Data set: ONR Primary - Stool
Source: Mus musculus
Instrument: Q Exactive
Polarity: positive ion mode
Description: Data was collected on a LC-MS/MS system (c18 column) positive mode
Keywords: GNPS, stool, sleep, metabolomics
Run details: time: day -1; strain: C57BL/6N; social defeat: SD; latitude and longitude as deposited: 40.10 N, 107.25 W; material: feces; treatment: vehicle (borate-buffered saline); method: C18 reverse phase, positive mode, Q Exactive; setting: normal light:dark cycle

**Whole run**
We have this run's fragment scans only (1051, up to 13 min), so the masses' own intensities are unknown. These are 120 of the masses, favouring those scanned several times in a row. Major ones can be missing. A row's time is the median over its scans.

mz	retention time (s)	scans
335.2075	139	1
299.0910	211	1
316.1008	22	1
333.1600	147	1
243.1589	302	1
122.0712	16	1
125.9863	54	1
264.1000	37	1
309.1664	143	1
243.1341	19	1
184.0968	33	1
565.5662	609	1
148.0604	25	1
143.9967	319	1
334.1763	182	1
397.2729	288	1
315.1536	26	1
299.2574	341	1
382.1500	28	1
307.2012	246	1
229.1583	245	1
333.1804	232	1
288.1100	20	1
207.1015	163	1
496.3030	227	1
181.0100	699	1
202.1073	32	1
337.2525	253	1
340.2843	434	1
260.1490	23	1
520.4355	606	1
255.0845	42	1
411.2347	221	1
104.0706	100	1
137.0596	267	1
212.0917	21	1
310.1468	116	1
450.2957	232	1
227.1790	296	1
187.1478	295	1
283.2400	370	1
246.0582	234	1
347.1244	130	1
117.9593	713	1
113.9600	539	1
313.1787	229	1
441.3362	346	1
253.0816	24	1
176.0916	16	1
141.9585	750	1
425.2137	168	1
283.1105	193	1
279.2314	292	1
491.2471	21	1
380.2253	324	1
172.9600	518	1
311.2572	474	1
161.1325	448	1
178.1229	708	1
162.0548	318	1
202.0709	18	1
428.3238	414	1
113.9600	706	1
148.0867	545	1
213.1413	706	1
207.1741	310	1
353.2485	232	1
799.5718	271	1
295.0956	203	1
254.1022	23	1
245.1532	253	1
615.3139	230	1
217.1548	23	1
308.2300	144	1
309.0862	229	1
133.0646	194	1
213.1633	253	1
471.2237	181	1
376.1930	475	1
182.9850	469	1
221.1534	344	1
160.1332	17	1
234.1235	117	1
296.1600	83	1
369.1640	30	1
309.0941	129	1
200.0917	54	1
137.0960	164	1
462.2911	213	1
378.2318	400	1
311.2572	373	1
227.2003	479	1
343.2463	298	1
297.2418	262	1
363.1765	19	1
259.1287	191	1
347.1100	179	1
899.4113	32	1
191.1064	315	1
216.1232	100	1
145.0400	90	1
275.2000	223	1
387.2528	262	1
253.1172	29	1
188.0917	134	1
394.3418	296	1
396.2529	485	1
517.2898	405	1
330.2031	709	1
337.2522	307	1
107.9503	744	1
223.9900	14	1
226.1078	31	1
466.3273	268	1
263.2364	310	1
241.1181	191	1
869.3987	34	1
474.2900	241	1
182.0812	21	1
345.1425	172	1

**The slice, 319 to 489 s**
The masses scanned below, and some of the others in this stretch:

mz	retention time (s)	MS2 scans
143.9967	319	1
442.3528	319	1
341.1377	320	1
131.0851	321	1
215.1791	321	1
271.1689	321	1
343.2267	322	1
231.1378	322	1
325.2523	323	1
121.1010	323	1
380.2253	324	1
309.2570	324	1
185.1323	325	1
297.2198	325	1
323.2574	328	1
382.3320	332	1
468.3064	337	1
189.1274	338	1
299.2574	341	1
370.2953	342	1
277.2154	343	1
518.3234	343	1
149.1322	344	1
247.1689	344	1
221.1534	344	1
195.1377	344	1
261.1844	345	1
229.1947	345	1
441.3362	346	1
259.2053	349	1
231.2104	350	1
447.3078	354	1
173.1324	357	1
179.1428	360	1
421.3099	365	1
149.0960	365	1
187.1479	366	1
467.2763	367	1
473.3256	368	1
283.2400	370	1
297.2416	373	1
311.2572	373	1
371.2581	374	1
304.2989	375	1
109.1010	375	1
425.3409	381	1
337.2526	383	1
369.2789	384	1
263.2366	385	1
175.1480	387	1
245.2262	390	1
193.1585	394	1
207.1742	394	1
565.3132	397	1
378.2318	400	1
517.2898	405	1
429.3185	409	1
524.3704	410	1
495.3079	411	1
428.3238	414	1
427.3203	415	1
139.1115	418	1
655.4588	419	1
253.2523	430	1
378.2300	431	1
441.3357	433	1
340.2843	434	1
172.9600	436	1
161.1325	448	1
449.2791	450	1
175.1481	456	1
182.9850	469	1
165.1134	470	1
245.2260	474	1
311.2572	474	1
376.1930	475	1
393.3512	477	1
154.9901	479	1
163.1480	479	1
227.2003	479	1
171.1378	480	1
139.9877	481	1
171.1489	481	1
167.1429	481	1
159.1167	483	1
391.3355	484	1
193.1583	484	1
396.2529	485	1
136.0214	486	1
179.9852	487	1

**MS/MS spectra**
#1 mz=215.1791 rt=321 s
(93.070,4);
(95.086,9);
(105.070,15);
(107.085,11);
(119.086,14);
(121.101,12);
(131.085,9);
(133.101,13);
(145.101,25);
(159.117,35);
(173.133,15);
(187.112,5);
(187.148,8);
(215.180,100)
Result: The ion is C16H23+.
Fragment ions:
93.070: C7H9+
95.086: C7H11+
105.070: C8H9+
107.085: C8H11+
119.086: C9H11+ (C7H12 lost)
121.101: C9H13+ (C7H10 lost)
131.085: C10H11+ (C6H12 lost)
133.101: C10H13+ (C6H10 lost)
145.101: C11H13+ (C5H10 lost)
159.117: C12H15+ (C4H8 lost)
173.133: C13H17+ (C3H6 lost)
187.148: C14H19+ (C2H4 lost)
215.180: C16H23+ (precursor)

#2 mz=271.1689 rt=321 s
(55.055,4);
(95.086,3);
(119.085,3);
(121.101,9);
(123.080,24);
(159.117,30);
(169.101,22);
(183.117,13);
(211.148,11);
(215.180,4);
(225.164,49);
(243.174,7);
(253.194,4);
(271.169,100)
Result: The ion is C18H23O2+.
Fragment ions:
55.055: C4H7+
95.086: C7H11+
119.085: C9H11+
121.101: C9H13+
123.080: C8H11O+
159.117: C12H15+
169.101: C13H13+
183.117: C14H15+ (C4H8O2 lost)
211.148: C16H19+ (C2H4O2 lost)
215.180: C16H23+ (C2O2 lost)
225.164: C17H21+ (CH2O2 lost)
243.174: C17H23O+ (CO lost)
271.169: C18H23O2+ (precursor)

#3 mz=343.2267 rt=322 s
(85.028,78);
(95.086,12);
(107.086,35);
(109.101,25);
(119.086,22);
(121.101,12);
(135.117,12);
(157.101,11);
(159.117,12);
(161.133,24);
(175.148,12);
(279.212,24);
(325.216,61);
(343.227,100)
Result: The ion is C22H31O3+.
Fragment ions:
85.028: C4H5O2+
95.086: C7H11+
107.086: C8H11+
109.101: C8H13+
119.086: C9H11+
121.101: C9H13+
135.117: C10H15+
157.101: C12H13+
159.117: C12H15+
161.133: C12H17+
175.148: C13H19+
279.212: C21H27+ (CH2O2 + H2O lost)
325.216: C22H29O2+ (H2O lost)
343.227: C22H31O3+ (precursor)

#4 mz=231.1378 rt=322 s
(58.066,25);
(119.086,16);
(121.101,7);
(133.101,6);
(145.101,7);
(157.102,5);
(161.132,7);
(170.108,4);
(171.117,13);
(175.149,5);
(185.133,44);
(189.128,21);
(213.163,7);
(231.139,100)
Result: The ion is C15H19O2+.
Fragment ions:
119.086: C9H11+
121.101: C9H13+
133.101: C10H13+ (C5H6O2 lost)
145.101: C11H13+ (C4H6O2 lost)
157.102: C12H13+ (C3H6O2 lost)
161.132: C12H17+ (C3H2O2 lost)
170.108: C13H14+•
171.117: C13H15+ (C2H4O2 lost)
185.133: C14H17+ (CH2O2 lost)
189.128: C13H17O+ (C2H2O lost)
231.139: C15H19O2+ (precursor)

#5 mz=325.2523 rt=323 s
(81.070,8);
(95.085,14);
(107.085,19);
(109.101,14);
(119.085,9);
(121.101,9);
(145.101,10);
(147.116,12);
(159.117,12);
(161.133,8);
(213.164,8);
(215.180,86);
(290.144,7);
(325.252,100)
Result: The ion is C23H33O+.
Fragment ions:
81.070: C6H9+
95.085: C7H11+
107.085: C8H11+
109.101: C8H13+
119.085: C9H11+
121.101: C9H13+
145.101: C11H13+
147.116: C11H15+
159.117: C12H15+
161.133: C12H17+
213.164: C16H21+
215.180: C16H23+
325.252: C23H33O+ (precursor)

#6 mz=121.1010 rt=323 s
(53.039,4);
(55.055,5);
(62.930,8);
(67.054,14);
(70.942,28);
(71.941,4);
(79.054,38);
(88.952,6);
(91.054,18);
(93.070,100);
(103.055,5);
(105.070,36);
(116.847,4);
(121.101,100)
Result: The ion is C9H13+.
Fragment ions:
53.039: C4H5+ (C5H8 lost)
55.055: C4H7+ (C5H6 lost)
67.054: C5H7+ (C4H6 lost)
79.054: C6H7+ (C3H6 lost)
91.054: C7H7+ (C2H6 lost)
93.070: C7H9+ (C2H4 lost)
105.070: C8H9+ (CH4 lost)
121.101: C9H13+ (precursor)

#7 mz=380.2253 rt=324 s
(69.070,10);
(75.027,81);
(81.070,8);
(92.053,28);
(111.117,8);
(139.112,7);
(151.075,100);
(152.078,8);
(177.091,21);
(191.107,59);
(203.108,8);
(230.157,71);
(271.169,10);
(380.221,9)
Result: Likely formula C21H33NO3S ([M+H]+, ion C21H34NO3S+). Likely class: Benzopyrans.
Fragment ions:
69.070: C5H9+
75.027: C3H7S+
81.070: C6H9+
92.053: C3H10NS+
111.117: C8H15+
139.112: C9H15O+
151.075: C9H11O2+
177.091: C11H13O2+
191.107: C12H15O2+
203.108: C13H15O2+
230.157: C12H24NOS+
271.169: C18H23O2+
380.221: C21H34NO3S+ (precursor)
Chance of each structure for C21H33NO3S [M+H]+:
CSCCNC(=O)C(C)CCCC1(C)CCc2cc(O)c(C)c(C)c2O1 (in silico) (0.21)
something else (0.79)

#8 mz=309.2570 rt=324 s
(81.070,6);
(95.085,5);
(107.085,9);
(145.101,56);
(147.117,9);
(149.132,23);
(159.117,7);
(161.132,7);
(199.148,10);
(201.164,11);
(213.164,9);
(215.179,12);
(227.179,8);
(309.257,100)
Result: The ion is C23H33+. May be an in-source fragment.
Fragment ions:
81.070: C6H9+
95.085: C7H11+
107.085: C8H11+
145.101: C11H13+
147.117: C11H15+
149.132: C11H17+
159.117: C12H15+
161.132: C12H17+
199.148: C15H19+
201.164: C15H21+
213.164: C16H21+ (C7H12 lost)
215.179: C16H23+ (C7H10 lost)
227.179: C17H23+ (C6H10 lost)
309.257: C23H33+ (precursor)

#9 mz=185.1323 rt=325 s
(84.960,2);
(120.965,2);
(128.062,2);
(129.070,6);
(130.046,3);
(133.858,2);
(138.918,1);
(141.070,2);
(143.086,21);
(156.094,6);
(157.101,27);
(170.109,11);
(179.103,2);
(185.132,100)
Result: The ion is C14H17+.
Fragment ions:
129.070: C10H9+ (C4H8 lost)
141.070: C11H9+ (C3H8 lost)
143.086: C11H11+ (C3H6 lost)
156.094: C12H12+•
157.101: C12H13+ (C2H4 lost)
170.109: C13H14+•
185.132: C14H17+ (precursor)

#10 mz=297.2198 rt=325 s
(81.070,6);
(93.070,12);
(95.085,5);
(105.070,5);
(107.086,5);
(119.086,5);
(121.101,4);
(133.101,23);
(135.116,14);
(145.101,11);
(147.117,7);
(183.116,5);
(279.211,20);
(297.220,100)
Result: Ion formula probably C21H29O+.
Fragment ions:
81.070: C6H9+
93.070: C7H9+
95.085: C7H11+
105.070: C8H9+
107.086: C8H11+
119.086: C9H11+
121.101: C9H13+
133.101: C10H13+
135.116: C10H15+
145.101: C11H13+
147.117: C11H15+
183.116: C14H15+
279.211: C21H27+ (H2O lost)
297.220: C21H29O+ (precursor)

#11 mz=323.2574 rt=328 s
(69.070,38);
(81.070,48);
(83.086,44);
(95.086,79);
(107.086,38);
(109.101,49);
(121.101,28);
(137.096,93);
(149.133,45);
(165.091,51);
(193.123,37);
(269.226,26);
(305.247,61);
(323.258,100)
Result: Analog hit: FA 20:3 | [M+H]+ | delta +15.9949 | +O. So [M+H]+ of C20H34O3. The scaffold is a hypothesis.
Fragment ions:
69.070: C5H9+
81.070: C6H9+
83.086: C6H11+
95.086: C7H11+
107.086: C8H11+
109.101: C8H13+
121.101: C9H13+
137.096: C9H13O+
149.133: C11H17+
165.091: C10H13O2+
193.123: C12H17O2+
305.247: C20H33O2+ (H2O lost)
323.258: C20H35O3+ (precursor)

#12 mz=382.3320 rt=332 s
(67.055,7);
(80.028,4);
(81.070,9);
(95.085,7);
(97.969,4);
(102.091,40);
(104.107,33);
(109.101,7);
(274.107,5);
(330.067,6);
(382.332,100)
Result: The ion is C23H44NO3+.
Fragment ions:
67.055: C5H7+
81.070: C6H9+
95.085: C7H11+
102.091: C5H12NO+
104.107: C5H14NO+
109.101: C8H13+
382.332: C23H44NO3+ (precursor)

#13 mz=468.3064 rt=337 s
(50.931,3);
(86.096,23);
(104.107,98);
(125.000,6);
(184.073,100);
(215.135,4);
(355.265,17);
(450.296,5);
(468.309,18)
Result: lysophosphatidylcholine; LPC 14:0; C22H46NO7P; [M+H]+.
Fragment ions:
86.096: C5H12N+
104.107: C5H14NO+
125.000: C2H6O4P+
184.073: C5H15NO4P+
468.309: C22H47NO7P+ (precursor)

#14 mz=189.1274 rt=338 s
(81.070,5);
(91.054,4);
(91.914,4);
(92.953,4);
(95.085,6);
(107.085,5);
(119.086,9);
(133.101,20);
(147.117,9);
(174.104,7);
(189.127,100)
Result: The ion is C13H17O+.
Fragment ions:
81.070: C6H9+
91.054: C7H7+ (C6H10O lost)
95.085: C7H11+ (C6H6O lost)
107.085: C8H11+ (C5H6O lost)
119.086: C9H11+ (C4H6O lost)
133.101: C10H13+ (C3H4O lost)
147.117: C11H15+ (C2H2O lost)
174.104: C12H14O+•
189.127: C13H17O+ (precursor)

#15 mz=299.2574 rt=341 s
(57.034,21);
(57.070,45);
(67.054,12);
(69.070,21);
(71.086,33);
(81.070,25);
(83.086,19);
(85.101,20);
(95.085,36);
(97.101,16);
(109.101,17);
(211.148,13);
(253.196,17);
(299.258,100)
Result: The ion is C18H35O3+. Likely class: Glycerolipids.
Fragment ions:
57.034: C3H5O+
57.070: C4H9+
67.054: C5H7+
69.070: C5H9+
71.086: C5H11+
81.070: C6H9+
83.086: C6H11+
85.101: C6H13+
95.085: C7H11+
97.101: C7H13+
109.101: C8H13+
299.258: C18H35O3+ (precursor)

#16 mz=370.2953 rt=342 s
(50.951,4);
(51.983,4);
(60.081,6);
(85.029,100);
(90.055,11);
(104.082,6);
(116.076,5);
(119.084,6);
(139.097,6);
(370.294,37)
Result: The ion is C21H40NO4+.
Fragment ions:
60.081: C3H10N+
85.029: C4H5O2+
90.055: C3H8NO2+
370.294: C21H40NO4+ (precursor)

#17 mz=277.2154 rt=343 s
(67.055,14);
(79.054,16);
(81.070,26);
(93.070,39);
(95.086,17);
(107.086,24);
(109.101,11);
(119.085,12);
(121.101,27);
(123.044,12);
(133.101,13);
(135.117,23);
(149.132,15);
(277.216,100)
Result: C18H30O3, seen as [M+H-H2O]+: FA 18:3;O. Only the carbons, unsaturation and extra oxygens of the chain are known.
Fragment ions:
67.055: C5H7+
79.054: C6H7+
81.070: C6H9+
93.070: C7H9+
95.086: C7H11+
107.086: C8H11+
109.101: C8H13+
119.085: C9H11+
121.101: C9H13+
133.101: C10H13+
135.117: C10H15+
149.132: C11H17+
277.216: C18H29O2+ (precursor)

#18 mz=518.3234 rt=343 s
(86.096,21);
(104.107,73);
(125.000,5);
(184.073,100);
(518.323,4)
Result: Level 3: LPC 18:3 | C26H48NO7P | [M+H]+.
Fragment ions:
86.096: C5H12N+
104.107: C5H14NO+
125.000: C2H6O4P+
184.073: C5H15NO4P+
518.323: C26H49NO7P+ (precursor)

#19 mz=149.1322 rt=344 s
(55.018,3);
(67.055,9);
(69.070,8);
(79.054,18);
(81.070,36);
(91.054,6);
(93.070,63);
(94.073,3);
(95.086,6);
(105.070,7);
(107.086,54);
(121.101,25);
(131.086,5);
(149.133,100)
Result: The ion is C11H17+.
Fragment ions:
67.055: C5H7+ (C6H10 lost)
69.070: C5H9+ (C6H8 lost)
79.054: C6H7+ (C5H10 lost)
81.070: C6H9+ (C5H8 lost)
91.054: C7H7+ (C4H10 lost)
93.070: C7H9+ (C4H8 lost)
95.086: C7H11+ (C4H6 lost)
105.070: C8H9+ (C3H8 lost)
107.086: C8H11+ (C3H6 lost)
121.101: C9H13+ (C2H4 lost)
149.133: C11H17+ (precursor)

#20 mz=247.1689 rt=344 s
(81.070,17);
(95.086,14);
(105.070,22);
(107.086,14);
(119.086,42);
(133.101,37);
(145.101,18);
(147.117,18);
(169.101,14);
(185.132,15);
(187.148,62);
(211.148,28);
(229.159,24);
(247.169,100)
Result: Level 3: related to the [M+H-H2O]+ ion of 7-methylidene-10-oxo-4-propan-2-ylundec-5-enoic acid, C=C(C=CC(CCC(=O)O)C(C)C)CCC(C)=O, with +C (+12.0000 Da). That gives C16H23O2+. The scaffold is a hypothesis.
Fragment ions:
81.070: C6H9+
95.086: C7H11+
105.070: C8H9+
107.086: C8H11+
119.086: C9H11+
133.101: C10H13+
145.101: C11H13+
147.117: C11H15+
169.101: C13H13+
185.132: C14H17+ (C2H6O2 lost)
187.148: C14H19+ (C2H4O2 lost)
211.148: C16H19+ (2 H2O lost)
229.159: C16H21O+ (H2O lost)
247.169: C16H23O2+ (precursor)

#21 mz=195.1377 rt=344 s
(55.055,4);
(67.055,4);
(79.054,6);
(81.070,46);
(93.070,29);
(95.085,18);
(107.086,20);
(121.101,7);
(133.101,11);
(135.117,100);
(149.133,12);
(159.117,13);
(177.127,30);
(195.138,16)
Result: The ion is C12H19O2+.
Fragment ions:
55.055: C4H7+
79.054: C6H7+
81.070: C6H9+
93.070: C7H9+
95.085: C7H11+
107.086: C8H11+ (C4H8O2 lost)
121.101: C9H13+ (C3H6O2 lost)
133.101: C10H13+ (C2H6O2 lost)
135.117: C10H15+ (C2H4O2 lost)
149.133: C11H17+ (CH2O2 lost)
159.117: C12H15+ (2 H2O lost)
177.127: C12H17O+ (H2O lost)
195.138: C12H19O2+ (precursor)

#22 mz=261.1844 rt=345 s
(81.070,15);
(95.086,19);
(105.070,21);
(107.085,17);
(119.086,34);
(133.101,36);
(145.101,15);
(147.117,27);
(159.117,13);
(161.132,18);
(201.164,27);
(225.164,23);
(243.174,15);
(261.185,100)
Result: The ion is C17H25O2+. May be an in-source fragment.
Fragment ions:
81.070: C6H9+
95.086: C7H11+
105.070: C8H9+
107.085: C8H11+
119.086: C9H11+
133.101: C10H13+
145.101: C11H13+
147.117: C11H15+
159.117: C12H15+
161.132: C12H17+
201.164: C15H21+ (C2H4O2 lost)
225.164: C17H21+ (2 H2O lost)
243.174: C17H23O+ (H2O lost)
261.185: C17H25O2+ (precursor)

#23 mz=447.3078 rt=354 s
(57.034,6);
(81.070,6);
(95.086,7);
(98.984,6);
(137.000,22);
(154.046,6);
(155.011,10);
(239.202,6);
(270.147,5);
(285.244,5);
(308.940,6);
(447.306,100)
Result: By mass alone: 95.086 C7H11+, 81.070 C6H9+, 57.034 C3H5O+.

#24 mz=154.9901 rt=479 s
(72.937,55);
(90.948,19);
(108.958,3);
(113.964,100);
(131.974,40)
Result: Likely inorganic or metal-containing ion.

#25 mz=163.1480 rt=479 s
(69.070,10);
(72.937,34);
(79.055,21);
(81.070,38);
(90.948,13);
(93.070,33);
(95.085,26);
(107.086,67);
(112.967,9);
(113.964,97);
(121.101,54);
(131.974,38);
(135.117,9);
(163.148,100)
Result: The ion is C12H19+.
Fragment ions:
69.070: C5H9+ (C7H10 lost)
79.055: C6H7+ (C6H12 lost)
81.070: C6H9+ (C6H10 lost)
93.070: C7H9+ (C5H10 lost)
95.085: C7H11+ (C5H8 lost)
107.086: C8H11+ (C4H8 lost)
121.101: C9H13+ (C3H6 lost)
135.117: C10H15+ (C2H4 lost)
163.148: C12H19+ (precursor)

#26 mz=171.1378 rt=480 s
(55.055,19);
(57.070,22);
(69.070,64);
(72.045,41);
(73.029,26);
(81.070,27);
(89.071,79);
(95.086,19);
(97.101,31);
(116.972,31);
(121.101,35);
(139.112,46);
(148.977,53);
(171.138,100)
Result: The ion is C10H19O2+.
Fragment ions:
55.055: C4H7+
57.070: C4H9+
69.070: C5H9+
73.029: C3H5O2+ (C7H14 lost)
81.070: C6H9+ (C4H10O2 lost)
95.086: C7H11+ (C3H8O2 lost)
97.101: C7H13+ (C3H6O2 lost)
121.101: C9H13+
139.112: C9H15O+ (CH4O lost)
171.138: C10H19O2+ (precursor)

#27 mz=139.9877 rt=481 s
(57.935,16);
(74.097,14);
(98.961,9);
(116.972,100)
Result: Likely inorganic or metal-containing ion.

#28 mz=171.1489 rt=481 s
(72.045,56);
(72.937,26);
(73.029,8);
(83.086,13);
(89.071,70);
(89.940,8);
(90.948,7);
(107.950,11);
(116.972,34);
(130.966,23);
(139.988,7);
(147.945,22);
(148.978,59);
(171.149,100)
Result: The ion is C9H19N2O+. A better scan would help confirm this.

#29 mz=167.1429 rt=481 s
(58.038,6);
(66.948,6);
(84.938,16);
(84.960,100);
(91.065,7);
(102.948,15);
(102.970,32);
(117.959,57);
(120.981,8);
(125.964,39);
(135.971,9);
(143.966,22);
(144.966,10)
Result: Likely inorganic or metal-containing ion.

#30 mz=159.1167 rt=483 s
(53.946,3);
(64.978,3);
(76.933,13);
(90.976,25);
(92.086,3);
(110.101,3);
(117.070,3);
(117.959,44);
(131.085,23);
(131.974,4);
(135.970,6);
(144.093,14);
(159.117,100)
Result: The ion is C12H15+. A better scan would help confirm this.

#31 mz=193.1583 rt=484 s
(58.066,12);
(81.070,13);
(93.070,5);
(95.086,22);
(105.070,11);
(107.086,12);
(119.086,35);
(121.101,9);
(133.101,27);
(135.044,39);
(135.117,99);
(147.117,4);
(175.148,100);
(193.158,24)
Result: Likely formula C13H20O ([M+H]+, ion C13H21O+).
Fragment ions:
81.070: C6H9+
93.070: C7H9+
95.086: C7H11+ (C6H10O lost)
105.070: C8H9+ (C5H12O lost)
107.086: C8H11+ (C5H10O lost)
119.086: C9H11+ (C4H10O lost)
121.101: C9H13+ (C4H8O lost)
133.101: C10H13+ (C3H8O lost)
135.117: C10H15+ (C3H6O lost)
147.117: C11H15+ (C2H6O lost)
175.148: C13H19+ (H2O lost)
193.158: C13H21O+ (precursor)
Chance of each structure for C13H20O [M+H]+:
Ionone, CC(=O)C=CC1C(C)=CCCC1(C)C (0.06)
1-(3-methyl-6-prop-1-en-2-ylcyclohex-2-en-1-yl)propan-2-one, C=C(C)C1CCC(C)=CC1CC(C)=O (0.05)
pseudoionone, CC(=O)C=CC=C(C)CCC=C(C)C (0.04)
something else (0.85)

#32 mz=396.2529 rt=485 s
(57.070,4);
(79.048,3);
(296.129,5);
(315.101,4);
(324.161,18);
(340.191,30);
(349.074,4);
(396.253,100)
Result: Precursor loses C4H8 to 340.191. By mass alone: 57.070 C4H9+.

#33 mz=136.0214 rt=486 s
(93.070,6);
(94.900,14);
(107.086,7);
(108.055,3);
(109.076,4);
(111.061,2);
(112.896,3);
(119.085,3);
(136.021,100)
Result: Likely inorganic or metal-containing ion. A better scan would help confirm this.

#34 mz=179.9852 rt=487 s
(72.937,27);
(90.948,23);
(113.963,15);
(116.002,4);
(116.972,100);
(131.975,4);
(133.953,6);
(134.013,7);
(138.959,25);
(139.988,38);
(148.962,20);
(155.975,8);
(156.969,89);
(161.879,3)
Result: Reads as iron adduct ion (FeC5H6N3O+).

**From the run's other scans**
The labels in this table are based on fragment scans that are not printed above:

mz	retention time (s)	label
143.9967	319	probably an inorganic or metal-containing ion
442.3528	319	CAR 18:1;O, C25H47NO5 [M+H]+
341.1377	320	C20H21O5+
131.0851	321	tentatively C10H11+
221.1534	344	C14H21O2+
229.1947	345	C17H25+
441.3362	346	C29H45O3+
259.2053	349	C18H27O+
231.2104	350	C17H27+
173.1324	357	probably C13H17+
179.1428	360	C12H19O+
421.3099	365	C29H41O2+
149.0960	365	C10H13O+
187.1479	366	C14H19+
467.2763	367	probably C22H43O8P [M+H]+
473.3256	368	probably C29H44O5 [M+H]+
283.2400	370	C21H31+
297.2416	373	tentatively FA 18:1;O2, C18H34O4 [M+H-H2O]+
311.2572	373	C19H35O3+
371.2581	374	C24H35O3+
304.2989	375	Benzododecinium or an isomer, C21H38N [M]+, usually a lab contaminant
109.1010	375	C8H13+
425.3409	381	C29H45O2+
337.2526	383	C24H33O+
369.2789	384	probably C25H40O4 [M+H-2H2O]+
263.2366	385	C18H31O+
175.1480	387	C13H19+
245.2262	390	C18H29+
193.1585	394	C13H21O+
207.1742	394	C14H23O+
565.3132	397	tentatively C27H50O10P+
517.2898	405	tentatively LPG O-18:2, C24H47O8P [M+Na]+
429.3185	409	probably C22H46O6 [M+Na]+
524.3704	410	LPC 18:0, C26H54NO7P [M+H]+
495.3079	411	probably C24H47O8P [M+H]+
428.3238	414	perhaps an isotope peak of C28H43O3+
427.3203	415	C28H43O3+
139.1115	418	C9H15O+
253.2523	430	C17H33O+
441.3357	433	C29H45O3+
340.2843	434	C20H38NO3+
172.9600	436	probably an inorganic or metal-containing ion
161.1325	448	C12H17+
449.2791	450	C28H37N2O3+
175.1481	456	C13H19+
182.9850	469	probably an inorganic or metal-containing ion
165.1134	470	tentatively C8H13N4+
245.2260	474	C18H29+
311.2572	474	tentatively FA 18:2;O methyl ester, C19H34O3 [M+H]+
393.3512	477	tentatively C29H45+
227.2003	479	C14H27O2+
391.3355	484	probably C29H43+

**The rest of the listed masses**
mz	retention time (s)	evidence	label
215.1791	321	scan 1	C16H23+
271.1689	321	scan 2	C18H23O2+
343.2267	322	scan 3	C22H31O3+
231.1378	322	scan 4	C15H19O2+
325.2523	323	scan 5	C23H33O+
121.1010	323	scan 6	C9H13+
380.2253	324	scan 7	probably C21H33NO3S [M+H]+
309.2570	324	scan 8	probably C23H33+
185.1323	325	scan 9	C14H17+
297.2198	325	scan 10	tentatively C21H29O+
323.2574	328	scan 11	probably C20H34O3 [M+H]+
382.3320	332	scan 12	C23H44NO3+
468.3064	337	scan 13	LPC 14:0, C22H46NO7P [M+H]+
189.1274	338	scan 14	C13H17O+
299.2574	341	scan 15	C18H35O3+
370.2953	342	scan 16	C21H40NO4+
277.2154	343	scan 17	putatively FA 18:3;O, C18H30O3 [M+H-H2O]+
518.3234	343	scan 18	LPC 18:3, C26H48NO7P [M+H]+
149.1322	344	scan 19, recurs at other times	C11H17+ (perhaps background, or a peak's tail)
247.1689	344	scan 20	C16H23O2+
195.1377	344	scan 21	C12H19O2+
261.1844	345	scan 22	C17H25O2+
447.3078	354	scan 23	no label
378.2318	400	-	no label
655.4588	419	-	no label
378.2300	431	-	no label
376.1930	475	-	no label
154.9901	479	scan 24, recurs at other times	probably an inorganic or metal-containing ion (perhaps background, or a peak's tail)
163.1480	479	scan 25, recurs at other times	C12H19+ (perhaps background, or a peak's tail)
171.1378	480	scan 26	C10H19O2+
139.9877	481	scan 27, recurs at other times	probably an inorganic or metal-containing ion (perhaps background, or a peak's tail)
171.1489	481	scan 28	probably C9H19N2O+
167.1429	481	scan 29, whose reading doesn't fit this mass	no label
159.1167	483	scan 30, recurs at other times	probably C12H15+ (perhaps background, or a peak's tail)
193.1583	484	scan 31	probably C13H20O [M+H]+
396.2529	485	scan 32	no label
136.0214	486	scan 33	probably an inorganic or metal-containing ion
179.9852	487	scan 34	probably an iron adduct ion